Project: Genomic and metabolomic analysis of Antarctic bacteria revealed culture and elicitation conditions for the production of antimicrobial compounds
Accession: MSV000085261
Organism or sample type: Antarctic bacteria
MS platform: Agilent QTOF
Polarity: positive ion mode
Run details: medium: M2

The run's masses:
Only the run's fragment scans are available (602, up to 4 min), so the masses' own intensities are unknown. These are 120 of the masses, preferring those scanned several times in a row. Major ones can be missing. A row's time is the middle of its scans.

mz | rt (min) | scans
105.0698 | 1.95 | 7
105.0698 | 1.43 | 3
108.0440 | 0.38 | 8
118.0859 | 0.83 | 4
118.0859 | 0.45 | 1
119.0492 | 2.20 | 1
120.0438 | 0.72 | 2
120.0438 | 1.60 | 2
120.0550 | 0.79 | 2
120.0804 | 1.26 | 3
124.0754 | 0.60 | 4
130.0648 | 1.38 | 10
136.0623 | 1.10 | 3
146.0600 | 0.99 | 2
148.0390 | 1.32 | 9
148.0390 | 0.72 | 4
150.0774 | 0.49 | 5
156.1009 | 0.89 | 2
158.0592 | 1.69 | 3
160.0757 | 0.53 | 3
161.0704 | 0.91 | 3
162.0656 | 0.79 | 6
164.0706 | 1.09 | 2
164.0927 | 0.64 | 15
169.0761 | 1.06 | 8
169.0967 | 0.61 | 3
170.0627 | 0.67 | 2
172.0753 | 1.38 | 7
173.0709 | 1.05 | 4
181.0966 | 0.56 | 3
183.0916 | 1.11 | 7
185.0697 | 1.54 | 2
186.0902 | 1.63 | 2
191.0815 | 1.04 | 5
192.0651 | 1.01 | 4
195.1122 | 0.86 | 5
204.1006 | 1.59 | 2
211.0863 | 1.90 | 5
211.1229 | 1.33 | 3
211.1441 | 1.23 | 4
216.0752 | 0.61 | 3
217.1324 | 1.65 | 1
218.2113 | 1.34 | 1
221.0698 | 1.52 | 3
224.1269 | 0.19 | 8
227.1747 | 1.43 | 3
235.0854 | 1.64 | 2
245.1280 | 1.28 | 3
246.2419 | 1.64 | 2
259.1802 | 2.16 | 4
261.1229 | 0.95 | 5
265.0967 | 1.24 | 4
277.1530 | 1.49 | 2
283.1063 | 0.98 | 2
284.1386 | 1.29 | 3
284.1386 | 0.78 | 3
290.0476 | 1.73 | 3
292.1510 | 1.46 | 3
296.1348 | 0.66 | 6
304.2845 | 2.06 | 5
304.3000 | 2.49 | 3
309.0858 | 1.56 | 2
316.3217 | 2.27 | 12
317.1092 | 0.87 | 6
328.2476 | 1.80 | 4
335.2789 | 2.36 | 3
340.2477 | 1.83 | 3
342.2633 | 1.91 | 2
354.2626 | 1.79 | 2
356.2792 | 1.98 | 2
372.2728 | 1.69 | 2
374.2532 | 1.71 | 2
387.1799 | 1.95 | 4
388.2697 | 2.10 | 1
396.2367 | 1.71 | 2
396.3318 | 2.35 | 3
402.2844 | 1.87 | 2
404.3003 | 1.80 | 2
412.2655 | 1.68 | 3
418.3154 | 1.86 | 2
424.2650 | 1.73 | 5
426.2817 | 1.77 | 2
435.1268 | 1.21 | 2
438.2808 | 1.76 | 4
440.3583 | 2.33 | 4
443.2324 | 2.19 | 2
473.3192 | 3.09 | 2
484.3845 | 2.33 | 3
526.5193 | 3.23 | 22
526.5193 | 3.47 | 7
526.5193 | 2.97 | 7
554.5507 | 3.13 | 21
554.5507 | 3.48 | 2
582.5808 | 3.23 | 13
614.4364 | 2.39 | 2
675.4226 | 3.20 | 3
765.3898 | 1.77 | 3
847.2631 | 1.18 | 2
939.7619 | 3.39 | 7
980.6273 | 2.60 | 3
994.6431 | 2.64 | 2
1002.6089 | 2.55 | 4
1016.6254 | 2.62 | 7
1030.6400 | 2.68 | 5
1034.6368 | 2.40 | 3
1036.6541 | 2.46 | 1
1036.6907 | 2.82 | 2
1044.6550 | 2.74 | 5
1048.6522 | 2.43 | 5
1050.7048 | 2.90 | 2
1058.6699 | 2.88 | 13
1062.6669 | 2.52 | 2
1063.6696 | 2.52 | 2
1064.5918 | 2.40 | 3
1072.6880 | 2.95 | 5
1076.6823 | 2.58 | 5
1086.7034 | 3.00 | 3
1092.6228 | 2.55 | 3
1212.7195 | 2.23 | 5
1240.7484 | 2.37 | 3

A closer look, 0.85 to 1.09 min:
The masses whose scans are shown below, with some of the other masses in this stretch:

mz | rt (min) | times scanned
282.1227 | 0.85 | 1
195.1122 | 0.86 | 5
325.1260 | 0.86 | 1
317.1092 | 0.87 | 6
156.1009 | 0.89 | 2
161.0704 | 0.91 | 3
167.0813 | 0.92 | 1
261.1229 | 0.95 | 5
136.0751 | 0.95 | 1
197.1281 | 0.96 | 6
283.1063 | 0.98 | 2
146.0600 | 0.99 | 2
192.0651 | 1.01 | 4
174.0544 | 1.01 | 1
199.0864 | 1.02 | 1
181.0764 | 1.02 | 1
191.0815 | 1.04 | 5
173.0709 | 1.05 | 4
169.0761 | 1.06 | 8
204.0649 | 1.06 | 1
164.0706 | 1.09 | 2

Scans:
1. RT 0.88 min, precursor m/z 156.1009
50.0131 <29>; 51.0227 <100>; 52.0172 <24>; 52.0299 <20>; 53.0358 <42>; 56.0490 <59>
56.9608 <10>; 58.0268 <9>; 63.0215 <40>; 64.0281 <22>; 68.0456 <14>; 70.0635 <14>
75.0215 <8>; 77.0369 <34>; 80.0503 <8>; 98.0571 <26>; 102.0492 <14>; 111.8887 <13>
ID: The ion is C8H14NO2+. (p = 0.90).
Peak formulas, by exact mass: 51.0227: C4H3+; 52.0172: C3H2N+; 56.0490: C3H6N+; 63.0215: C5H3+; 70.0635: C4H8N+; 77.0369: C6H5+; 80.0503: C5H6N+

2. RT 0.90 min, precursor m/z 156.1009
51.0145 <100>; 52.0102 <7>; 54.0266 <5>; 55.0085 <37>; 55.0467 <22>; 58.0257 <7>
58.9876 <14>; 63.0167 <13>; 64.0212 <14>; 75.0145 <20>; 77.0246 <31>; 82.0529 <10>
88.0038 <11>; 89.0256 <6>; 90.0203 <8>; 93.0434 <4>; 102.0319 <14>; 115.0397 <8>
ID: Tentative composition C8H14NO2+. A better scan would help confirm this. Some main peaks are unassigned, so the spectrum may be mixed.

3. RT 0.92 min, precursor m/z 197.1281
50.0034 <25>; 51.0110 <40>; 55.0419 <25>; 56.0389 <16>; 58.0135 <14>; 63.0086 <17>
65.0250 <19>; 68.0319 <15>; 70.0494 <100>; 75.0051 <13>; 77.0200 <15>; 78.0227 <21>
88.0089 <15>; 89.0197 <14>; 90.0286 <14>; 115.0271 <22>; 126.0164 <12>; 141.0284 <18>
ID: Tentative composition C10H17N2O2+. A better scan would help confirm this. Some main peaks are unassigned, so the spectrum may be mixed.

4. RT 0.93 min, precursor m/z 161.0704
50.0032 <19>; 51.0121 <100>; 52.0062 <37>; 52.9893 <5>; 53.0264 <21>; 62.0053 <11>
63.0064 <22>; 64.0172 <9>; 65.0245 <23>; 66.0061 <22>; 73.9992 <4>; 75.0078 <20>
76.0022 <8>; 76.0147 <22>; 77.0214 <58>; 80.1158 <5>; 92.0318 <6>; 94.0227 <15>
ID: Unknown.

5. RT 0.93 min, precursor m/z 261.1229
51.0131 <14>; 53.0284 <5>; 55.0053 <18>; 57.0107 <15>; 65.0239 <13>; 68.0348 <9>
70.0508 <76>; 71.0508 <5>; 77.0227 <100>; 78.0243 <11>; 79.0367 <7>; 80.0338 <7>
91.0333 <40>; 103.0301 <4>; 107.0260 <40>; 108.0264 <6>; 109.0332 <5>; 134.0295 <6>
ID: Likely cyclo(tyrosyl-prolyl), O=C1NC(Cc2ccc(O)cc2)C(=O)N2CCCC12 or a close isomer (C14H16N2O3, [M+H]+). (p = 0.86). Likely class: Carboxylic acids and derivatives. A better scan would help confirm this.
Peak formulas, by exact mass: 65.0239: CH5O3+; 77.0227: C2H5O3+; 80.0338: CH6NO3+

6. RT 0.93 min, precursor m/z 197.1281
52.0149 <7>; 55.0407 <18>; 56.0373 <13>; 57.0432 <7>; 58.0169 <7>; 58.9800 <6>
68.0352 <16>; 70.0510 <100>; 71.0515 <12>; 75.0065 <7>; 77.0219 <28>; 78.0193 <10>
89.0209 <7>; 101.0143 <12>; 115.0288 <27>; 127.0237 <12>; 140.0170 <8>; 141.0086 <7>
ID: Tentative composition C10H17N2O2+. A better scan would help confirm this. (p = 0.71).
Peak formulas, by exact mass: 57.0432: C2H5N2+

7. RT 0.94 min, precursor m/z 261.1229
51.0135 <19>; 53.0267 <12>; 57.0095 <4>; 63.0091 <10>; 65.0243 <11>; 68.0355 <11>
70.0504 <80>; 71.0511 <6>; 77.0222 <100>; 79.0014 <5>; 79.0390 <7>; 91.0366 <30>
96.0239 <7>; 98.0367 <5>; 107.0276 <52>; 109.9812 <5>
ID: The ion is C14H17N2O3+. A better scan would help confirm this.

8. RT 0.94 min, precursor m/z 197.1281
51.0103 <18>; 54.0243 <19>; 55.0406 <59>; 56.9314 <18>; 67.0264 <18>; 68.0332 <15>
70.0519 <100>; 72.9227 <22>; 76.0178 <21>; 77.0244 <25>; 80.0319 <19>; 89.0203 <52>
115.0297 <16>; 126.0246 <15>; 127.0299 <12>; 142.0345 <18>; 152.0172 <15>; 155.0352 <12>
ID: Tentative composition C10H17N2O2+. A better scan would help confirm this. Some main peaks are unassigned, so the spectrum may be mixed.

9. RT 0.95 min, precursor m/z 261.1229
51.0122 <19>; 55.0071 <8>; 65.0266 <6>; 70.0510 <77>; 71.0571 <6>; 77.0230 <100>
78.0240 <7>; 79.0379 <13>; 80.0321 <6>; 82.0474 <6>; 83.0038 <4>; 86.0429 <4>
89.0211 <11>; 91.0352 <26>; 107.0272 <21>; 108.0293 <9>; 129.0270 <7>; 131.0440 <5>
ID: [M+H]+ of C14H16N2O3; a weak lead is cyclo(tyrosyl-prolyl), O=C1NC(Cc2ccc(O)cc2)C(=O)N2CCCC12 or something close to it. (p = 0.67). Likely class: Carboxylic acids and derivatives. A better scan would help confirm this.
Peak formulas, by exact mass: 77.0230: C2H5O3+; 79.0379: C2H7O3+; 131.0440: C4H7N2O3+

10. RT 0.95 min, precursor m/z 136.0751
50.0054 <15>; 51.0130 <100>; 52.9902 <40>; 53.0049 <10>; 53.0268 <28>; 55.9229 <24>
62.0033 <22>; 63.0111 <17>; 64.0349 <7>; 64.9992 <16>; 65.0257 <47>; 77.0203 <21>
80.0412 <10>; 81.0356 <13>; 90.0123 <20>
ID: Tentative composition C8H10NO+. A better scan would help confirm this. Some main peaks are unassigned, so the spectrum may be mixed.

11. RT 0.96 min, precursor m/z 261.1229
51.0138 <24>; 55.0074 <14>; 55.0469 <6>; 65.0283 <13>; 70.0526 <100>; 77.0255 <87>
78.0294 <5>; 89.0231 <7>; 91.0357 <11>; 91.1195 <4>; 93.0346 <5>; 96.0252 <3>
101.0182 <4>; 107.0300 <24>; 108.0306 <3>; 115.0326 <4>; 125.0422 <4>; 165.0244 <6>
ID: [M+H]+ of C14H16N2O3; a weak lead is cyclo(tyrosyl-prolyl), O=C1NC(Cc2ccc(O)cc2)C(=O)N2CCCC12 or something close to it. (p = 0.67). Likely class: Carboxylic acids and derivatives. A better scan would help confirm this.
Peak formulas, by exact mass: 89.0231: C3H5O3+; 93.0346: C6H5O+

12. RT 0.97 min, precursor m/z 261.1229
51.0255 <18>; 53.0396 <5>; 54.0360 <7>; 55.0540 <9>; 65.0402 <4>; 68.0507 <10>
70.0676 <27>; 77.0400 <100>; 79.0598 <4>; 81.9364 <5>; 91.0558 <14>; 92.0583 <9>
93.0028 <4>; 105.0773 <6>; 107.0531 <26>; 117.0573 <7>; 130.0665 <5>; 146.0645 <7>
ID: The ion is C14H17N2O3+. A better scan would help confirm this.

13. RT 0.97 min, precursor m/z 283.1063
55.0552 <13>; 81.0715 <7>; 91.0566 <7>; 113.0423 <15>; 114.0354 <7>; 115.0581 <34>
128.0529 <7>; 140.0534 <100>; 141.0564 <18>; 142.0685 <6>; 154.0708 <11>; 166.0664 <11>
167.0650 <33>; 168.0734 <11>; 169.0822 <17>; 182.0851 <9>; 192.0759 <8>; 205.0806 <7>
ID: Appears at about the same time as scan 5, and together they fit one molecule, C14H16N2O3, as [M+H]+ there and [M+Na]+ here. From this scan alone: The ion is C16H15N2O3+. A better scan would help confirm this. Some main peaks are unassigned, so the spectrum may be mixed.

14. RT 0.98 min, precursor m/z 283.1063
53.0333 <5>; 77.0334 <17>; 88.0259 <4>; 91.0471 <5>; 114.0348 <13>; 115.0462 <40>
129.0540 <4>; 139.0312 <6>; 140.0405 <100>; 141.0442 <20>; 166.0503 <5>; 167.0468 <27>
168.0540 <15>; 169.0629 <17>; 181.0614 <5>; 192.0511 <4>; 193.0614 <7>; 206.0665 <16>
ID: Appears at about the same time as scan 5, and together they fit one molecule, C14H16N2O3, as [M+H]+ there and [M+Na]+ here. Without that clue: The ion is C16H15N2O3+. A better scan would help confirm this. Some main peaks are unassigned, so the spectrum may be mixed.

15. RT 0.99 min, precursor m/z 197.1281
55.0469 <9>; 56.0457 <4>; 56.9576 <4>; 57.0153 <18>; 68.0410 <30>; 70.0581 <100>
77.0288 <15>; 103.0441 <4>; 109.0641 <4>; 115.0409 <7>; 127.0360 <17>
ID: Tentative composition C10H17N2O2+. A better scan would help confirm this. Some main peaks are unassigned, so the spectrum may be mixed.

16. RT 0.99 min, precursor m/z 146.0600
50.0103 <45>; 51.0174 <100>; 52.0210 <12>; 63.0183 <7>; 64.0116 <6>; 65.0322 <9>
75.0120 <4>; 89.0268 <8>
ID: The ion is C9H8NO+. Some main peaks are unassigned, so the spectrum may be mixed.

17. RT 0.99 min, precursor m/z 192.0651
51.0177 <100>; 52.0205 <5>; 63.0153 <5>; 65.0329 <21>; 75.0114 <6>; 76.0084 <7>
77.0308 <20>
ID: The ion is C10H10NO3+. A better scan would help confirm this. Some main peaks are unassigned, so the spectrum may be mixed.

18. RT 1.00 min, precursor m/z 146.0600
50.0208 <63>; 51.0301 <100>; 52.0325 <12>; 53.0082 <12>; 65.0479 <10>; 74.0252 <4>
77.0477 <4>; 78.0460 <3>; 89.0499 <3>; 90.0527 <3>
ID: The ion is C9H8NO+. A better scan would help confirm this. Some main peaks are unassigned, so the spectrum may be mixed.

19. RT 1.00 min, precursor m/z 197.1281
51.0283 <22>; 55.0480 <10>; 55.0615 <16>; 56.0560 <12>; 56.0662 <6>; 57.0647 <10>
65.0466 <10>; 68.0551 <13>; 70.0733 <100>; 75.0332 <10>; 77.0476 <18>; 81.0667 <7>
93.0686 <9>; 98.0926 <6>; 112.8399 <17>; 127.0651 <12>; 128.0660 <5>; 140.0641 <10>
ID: Tentative composition C10H17N2O2+. A better scan would help confirm this. Some main peaks are unassigned, so the spectrum may be mixed.

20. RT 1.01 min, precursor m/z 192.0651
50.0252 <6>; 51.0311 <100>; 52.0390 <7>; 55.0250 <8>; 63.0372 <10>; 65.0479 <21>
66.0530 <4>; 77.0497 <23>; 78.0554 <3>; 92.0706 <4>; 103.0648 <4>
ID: The ion is C10H10NO3+. A better scan would help confirm this.

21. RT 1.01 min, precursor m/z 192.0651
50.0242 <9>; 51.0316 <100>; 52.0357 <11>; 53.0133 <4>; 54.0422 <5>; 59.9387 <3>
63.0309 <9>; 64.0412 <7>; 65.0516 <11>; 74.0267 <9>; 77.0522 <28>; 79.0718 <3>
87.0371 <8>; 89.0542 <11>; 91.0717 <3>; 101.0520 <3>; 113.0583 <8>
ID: The ion is C10H10NO3+. A better scan would help confirm this.

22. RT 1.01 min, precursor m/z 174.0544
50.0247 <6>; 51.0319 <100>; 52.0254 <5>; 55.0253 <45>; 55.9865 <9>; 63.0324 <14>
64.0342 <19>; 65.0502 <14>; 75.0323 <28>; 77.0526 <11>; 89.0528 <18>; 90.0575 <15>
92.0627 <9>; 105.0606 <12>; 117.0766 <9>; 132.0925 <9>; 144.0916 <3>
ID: The ion is C10H8NO2+. A better scan would help confirm this.

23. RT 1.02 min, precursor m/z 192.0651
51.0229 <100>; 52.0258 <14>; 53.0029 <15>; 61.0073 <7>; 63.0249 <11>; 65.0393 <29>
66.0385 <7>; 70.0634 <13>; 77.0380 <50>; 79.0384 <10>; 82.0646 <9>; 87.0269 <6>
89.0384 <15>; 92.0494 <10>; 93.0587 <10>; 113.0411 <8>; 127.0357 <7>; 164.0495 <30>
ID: C10H10NO3+; most likely C10H9NO3 as [M+H]+. No structure assigned. (p = 0.87).
Peak formulas, by exact mass: 51.0229: C4H3+; 53.0029: C3HO+; 65.0393: C5H5+; 77.0380: C6H5+; 89.0384: C7H5+; 92.0494: C6H6N+

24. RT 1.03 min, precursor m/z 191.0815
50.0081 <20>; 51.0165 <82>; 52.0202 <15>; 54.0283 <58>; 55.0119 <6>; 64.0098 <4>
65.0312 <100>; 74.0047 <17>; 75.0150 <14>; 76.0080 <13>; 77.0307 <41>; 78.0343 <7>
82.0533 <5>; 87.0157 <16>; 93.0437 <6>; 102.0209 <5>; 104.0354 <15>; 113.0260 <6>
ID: The ion is C10H11N2O2+. A better scan would help confirm this. Some main peaks are unassigned, so the spectrum may be mixed.

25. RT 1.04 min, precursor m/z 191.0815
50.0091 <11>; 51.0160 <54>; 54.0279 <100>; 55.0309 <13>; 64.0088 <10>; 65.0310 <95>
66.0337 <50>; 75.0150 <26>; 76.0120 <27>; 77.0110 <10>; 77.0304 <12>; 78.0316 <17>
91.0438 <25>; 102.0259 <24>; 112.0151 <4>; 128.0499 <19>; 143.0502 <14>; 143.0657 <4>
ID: The ion is C10H11N2O2+. A better scan would help confirm this. Some main peaks are unassigned, so the spectrum may be mixed.

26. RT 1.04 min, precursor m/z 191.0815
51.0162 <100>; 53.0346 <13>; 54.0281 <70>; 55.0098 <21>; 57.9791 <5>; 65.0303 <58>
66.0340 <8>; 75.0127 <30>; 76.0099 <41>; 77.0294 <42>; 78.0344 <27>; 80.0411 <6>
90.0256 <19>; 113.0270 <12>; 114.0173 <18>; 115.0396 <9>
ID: The ion is C10H11N2O2+. A better scan would help confirm this. Some main peaks are unassigned, so the spectrum may be mixed.

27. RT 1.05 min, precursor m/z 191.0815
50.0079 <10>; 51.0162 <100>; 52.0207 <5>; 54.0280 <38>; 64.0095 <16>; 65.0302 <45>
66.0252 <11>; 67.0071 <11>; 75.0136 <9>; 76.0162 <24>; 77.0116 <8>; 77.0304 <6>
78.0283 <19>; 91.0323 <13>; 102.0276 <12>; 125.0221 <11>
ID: The ion is C10H11N2O2+. A better scan would help confirm this. Some main peaks are unassigned, so the spectrum may be mixed.

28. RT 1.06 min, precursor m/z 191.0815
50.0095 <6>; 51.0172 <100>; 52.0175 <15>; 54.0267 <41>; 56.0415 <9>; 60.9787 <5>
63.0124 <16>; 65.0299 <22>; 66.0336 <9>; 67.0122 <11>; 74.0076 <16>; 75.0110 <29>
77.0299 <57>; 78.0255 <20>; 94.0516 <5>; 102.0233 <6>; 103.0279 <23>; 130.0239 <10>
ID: The ion is C10H11N2O2+. A better scan would help confirm this. Some main peaks are unassigned, so the spectrum may be mixed.

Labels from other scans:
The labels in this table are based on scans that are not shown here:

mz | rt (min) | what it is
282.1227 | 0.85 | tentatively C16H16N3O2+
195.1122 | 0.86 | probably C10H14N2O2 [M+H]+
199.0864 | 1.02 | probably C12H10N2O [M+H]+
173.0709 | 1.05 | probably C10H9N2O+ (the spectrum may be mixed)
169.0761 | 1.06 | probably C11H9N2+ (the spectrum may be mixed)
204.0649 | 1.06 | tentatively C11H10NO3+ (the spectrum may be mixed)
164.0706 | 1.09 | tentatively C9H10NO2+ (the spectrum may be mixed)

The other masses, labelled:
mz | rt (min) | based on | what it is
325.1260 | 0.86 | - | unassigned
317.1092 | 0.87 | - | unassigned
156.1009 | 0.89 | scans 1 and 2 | C8H14NO2+
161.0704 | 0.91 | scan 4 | unassigned
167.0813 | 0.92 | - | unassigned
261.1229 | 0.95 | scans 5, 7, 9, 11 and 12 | likely cyclo(tyrosyl-prolyl) or an isomer, C14H16N2O3 [M+H]+
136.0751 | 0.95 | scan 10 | tentatively C8H10NO+ (the spectrum may be mixed)
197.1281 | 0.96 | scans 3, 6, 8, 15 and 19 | tentatively C10H17N2O2+ (the spectrum may be mixed)
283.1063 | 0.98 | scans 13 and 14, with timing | probably C16H15N2O3+ (the spectrum may be mixed), though it may just be [M+Na]+ of the molecule that gives 261.1229 (likely cyclo(tyrosyl-prolyl) or an isomer)
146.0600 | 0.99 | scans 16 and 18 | probably C9H8NO+ (the spectrum may be mixed)
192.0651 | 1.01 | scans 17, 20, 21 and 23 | probably C10H9NO3 [M+H]+
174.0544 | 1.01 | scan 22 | probably C10H8NO2+
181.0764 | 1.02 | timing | probably [M+H-H2O]+ of the molecule that gives 199.0864 (C12H10N2O)
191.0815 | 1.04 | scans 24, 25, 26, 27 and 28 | probably C10H11N2O2+ (the spectrum may be mixed)

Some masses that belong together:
- At 1.02 min, 2 masses probably come from one molecule, C12H10N2O: 199.0864 [M+H]+ and 181.0764 [M+H-H2O]+.